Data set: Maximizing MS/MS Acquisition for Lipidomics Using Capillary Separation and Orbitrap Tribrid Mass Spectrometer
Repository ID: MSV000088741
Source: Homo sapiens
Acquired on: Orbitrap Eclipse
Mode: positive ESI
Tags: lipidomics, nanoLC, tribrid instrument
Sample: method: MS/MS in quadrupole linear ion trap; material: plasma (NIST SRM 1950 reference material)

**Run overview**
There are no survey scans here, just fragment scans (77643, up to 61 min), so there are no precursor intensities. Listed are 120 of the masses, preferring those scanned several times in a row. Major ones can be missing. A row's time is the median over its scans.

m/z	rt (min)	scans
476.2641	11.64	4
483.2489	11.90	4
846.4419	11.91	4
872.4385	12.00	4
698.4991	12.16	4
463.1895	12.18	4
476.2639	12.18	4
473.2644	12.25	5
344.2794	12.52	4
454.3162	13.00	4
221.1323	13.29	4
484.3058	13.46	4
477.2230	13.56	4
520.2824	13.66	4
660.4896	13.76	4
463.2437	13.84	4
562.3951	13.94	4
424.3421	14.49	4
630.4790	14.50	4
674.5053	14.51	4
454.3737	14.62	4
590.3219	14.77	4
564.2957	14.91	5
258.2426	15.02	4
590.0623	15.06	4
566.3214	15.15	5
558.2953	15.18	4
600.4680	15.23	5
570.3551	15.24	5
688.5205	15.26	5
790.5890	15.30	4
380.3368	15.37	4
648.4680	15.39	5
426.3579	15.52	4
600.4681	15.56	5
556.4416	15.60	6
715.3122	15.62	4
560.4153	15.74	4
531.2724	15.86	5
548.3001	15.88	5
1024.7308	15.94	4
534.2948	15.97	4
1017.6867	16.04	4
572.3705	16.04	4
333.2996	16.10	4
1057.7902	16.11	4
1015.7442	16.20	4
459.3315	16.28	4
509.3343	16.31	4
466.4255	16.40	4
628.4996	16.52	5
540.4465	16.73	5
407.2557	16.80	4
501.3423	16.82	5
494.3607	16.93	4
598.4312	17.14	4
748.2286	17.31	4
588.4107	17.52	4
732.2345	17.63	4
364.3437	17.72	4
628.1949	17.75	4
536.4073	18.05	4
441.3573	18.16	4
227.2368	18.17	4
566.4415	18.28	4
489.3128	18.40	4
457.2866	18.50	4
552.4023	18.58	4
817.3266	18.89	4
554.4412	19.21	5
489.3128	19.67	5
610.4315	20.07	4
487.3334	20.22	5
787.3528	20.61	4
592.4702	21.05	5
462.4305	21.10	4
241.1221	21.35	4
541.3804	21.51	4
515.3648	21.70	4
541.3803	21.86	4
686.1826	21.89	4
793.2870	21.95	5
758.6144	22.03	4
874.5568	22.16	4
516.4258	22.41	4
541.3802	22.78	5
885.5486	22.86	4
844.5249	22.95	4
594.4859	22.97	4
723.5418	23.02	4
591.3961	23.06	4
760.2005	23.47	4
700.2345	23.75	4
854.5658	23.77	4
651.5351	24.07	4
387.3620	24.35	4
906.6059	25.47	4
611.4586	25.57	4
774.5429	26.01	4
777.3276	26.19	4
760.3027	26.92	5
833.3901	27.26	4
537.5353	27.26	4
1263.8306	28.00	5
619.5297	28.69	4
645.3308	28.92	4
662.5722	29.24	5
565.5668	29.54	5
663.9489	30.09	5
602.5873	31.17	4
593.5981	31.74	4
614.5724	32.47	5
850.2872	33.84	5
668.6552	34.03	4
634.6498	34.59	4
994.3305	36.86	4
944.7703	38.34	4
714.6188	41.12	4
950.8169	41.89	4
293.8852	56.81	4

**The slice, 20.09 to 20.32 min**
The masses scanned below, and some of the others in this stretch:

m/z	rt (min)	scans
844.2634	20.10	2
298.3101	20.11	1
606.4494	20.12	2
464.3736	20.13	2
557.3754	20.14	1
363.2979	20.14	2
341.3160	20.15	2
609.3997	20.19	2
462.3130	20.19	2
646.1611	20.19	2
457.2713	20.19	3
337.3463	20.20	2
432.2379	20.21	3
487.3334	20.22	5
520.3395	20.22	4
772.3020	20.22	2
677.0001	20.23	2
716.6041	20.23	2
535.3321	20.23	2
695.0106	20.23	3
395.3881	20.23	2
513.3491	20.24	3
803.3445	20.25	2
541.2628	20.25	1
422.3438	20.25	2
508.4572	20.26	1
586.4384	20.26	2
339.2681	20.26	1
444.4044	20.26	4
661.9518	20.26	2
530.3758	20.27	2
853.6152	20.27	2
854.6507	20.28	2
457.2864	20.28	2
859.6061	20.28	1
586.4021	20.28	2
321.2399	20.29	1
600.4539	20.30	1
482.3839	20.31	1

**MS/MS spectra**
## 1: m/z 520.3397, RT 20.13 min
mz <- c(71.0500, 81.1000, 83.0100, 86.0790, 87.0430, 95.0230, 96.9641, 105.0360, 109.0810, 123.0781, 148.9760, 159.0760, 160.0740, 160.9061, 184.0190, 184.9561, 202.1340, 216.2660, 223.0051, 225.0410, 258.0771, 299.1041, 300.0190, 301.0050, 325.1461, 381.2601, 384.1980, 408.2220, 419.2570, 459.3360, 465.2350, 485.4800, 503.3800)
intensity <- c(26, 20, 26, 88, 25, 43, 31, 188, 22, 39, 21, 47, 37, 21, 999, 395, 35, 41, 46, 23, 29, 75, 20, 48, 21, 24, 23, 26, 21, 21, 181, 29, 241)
Composition C26H51NO7P+; not identified further. This scan alone may not settle the call. Some main peaks are unassigned, so the spectrum may be mixed.

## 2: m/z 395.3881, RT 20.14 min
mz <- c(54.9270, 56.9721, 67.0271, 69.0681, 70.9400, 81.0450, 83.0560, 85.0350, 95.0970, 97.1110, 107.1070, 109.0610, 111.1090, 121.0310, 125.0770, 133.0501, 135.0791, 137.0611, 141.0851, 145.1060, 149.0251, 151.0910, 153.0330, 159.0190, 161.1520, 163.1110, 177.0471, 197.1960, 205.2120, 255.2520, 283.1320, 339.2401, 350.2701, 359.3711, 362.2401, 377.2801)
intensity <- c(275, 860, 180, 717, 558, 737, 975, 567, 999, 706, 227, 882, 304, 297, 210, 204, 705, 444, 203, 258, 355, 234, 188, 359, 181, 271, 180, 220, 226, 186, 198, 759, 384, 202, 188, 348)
Unassigned.

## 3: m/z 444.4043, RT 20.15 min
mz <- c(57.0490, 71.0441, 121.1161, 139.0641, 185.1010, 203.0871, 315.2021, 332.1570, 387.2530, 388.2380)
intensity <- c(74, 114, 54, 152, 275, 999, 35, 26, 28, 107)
Ion formula probably C26H54NO4+. This scan alone may not settle the call.

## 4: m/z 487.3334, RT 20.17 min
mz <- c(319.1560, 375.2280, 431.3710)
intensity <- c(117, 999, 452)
Composition C30H48O3P+; not identified further. This scan alone may not settle the call. Some main peaks are unassigned, so the spectrum may be mixed.

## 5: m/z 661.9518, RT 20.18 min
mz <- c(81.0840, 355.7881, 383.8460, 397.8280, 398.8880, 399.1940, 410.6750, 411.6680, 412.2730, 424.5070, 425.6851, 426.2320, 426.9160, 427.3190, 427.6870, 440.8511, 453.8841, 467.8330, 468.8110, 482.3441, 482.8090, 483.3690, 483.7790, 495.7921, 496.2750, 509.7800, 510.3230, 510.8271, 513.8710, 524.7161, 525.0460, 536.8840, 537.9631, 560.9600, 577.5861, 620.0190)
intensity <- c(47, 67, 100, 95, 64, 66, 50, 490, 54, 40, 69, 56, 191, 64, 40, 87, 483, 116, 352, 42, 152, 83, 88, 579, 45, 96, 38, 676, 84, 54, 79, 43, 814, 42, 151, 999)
Reads as inorganic or metal-containing ion.

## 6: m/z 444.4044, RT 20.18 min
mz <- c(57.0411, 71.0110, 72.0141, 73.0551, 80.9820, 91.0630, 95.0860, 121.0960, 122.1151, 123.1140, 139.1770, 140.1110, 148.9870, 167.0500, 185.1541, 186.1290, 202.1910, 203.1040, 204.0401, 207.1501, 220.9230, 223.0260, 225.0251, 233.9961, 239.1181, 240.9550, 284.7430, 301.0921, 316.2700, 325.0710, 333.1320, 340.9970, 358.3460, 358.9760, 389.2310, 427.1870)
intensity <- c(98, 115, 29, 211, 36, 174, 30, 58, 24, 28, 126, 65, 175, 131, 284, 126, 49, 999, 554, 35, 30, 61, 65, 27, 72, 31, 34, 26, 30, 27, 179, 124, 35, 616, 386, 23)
Composition C26H54NO4+; not identified further. This scan alone may not settle the call. Some main peaks are unassigned, so the spectrum may be mixed.

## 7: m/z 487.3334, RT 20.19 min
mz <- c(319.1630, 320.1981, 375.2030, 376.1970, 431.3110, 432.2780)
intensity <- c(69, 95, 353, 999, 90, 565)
Composition C30H48O3P+; not identified further. This scan alone may not settle the call. Some main peaks are unassigned, so the spectrum may be mixed.

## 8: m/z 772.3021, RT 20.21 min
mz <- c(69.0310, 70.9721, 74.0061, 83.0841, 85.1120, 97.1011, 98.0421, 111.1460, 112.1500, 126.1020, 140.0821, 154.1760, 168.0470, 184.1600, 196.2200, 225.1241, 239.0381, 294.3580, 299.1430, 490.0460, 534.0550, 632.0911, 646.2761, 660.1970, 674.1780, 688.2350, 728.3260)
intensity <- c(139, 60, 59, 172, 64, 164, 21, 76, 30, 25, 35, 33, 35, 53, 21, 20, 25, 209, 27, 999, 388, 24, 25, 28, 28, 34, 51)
Ion formula probably C35H50NO18+.
Annotated peaks: 97.1011 = C7H13+; 490.0460 = C17H16NO16+

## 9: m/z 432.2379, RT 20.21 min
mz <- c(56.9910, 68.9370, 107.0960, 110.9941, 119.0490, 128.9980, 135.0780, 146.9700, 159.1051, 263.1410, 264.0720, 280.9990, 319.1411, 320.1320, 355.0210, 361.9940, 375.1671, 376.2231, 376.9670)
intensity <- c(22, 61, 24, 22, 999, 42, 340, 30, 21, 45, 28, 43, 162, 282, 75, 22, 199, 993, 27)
Ion formula probably C24H34NO6+.
Annotated peaks: 119.0490 = C8H7O+; 319.1411 = C17H21NO5+•; 375.1671 = C20H25NO6+•; 376.2231 = C22H32O5+•

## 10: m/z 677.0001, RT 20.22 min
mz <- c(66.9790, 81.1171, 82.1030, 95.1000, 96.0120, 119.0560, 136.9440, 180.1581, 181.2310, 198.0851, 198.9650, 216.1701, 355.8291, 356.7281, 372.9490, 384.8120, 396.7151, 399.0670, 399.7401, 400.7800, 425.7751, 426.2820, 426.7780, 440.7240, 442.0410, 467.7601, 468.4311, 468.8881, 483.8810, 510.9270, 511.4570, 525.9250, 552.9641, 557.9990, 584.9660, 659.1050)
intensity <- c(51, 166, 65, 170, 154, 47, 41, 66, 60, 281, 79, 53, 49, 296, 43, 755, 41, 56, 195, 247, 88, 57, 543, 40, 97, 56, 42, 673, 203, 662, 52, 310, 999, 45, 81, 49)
Reads as inorganic or metal-containing ion.

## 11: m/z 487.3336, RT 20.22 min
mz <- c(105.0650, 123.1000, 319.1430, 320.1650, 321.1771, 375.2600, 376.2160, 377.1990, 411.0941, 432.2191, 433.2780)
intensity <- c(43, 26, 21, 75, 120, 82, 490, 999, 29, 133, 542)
Composition C30H48O3P+; not identified further. This scan alone may not settle the call. Some main peaks are unassigned, so the spectrum may be mixed.

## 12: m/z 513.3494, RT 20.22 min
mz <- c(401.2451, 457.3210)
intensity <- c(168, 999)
Ion formula probably C32H50O3P+. This scan alone may not settle the call.
Structure candidates for C32H49O3P [M+H]+, most likely first: CC(C)COp1oc2c(C(C)(C)C)cc(C(C)(C)C)cc2c2cc(C(C)(C)C)cc(C(C)(C)C)c2o1, p=8%; CCCCOp1oc2c(C(C)(C)C)cc(C(C)(C)C)cc2c2cc(C(C)(C)C)cc(C(C)(C)C)c2o1 (in silico), p=5%; other, p=87%

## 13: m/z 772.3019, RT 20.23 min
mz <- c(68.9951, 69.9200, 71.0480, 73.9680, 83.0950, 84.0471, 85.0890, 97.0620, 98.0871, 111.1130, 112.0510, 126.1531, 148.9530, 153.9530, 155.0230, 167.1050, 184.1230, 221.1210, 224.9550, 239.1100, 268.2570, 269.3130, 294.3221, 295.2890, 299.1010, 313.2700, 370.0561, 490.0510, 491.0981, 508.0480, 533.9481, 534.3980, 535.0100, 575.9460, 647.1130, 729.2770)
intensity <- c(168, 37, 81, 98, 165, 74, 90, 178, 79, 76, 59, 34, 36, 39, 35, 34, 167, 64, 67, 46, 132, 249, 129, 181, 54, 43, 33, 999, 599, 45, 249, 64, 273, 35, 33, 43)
Ion formula probably C35H50NO18+. This scan alone may not settle the call. Some main peaks are unassigned, so the spectrum may be mixed.

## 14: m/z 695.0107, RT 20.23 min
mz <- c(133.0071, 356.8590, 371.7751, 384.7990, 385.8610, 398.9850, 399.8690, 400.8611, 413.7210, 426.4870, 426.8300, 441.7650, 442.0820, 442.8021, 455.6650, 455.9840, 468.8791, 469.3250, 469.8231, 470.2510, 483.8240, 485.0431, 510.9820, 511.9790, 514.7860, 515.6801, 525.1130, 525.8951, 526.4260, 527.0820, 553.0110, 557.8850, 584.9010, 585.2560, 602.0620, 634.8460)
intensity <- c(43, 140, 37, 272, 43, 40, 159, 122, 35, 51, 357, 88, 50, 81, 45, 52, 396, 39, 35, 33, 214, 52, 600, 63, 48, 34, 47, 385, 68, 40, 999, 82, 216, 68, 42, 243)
Reads as inorganic or metal-containing ion.

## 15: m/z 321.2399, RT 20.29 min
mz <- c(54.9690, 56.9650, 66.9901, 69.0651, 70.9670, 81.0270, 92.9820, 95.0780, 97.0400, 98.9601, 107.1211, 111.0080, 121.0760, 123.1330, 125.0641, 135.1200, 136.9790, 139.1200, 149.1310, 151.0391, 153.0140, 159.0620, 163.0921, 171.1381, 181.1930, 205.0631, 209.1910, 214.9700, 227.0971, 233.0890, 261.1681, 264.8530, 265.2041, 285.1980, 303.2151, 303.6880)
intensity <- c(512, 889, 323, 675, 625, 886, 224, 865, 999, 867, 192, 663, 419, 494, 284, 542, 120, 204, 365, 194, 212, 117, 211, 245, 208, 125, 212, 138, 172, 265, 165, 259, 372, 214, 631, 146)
No annotation.

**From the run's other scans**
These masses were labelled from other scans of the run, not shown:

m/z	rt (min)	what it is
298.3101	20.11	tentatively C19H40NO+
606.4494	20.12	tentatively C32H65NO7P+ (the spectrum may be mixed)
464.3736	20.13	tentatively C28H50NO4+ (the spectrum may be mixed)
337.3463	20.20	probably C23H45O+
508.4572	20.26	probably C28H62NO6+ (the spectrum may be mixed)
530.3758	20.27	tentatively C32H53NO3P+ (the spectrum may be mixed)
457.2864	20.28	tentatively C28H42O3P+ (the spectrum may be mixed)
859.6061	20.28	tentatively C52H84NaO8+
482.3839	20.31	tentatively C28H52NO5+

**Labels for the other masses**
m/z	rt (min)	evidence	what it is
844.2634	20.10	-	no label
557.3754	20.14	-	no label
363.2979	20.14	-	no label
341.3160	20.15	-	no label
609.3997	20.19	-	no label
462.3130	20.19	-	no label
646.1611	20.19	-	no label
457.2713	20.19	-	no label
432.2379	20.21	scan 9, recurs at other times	tentatively C24H34NO6+ (perhaps background, or a peak's tail)
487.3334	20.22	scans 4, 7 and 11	probably C30H48O3P+ (the spectrum may be mixed)
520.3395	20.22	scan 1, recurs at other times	probably C26H51NO7P+ (the spectrum may be mixed) (perhaps background, or a peak's tail)
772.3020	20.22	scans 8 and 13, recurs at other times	tentatively C35H50NO18+ (perhaps background, or a peak's tail)
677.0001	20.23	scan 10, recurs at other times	probably an inorganic or metal-containing ion (perhaps background, or a peak's tail)
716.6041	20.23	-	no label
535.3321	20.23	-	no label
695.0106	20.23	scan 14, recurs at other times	probably an inorganic or metal-containing ion (perhaps background, or a peak's tail)
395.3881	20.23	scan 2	no label
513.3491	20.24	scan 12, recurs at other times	tentatively C32H50O3P+ (perhaps background, or a peak's tail)
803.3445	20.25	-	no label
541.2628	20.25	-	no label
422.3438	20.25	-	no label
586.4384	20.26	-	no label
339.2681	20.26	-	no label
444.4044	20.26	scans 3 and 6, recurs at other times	tentatively C26H54NO4+ (perhaps background, or a peak's tail)
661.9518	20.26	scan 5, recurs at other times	probably an inorganic or metal-containing ion (perhaps background, or a peak's tail)
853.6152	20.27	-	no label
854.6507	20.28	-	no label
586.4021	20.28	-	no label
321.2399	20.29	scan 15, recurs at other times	no label (perhaps background, or a peak's tail)
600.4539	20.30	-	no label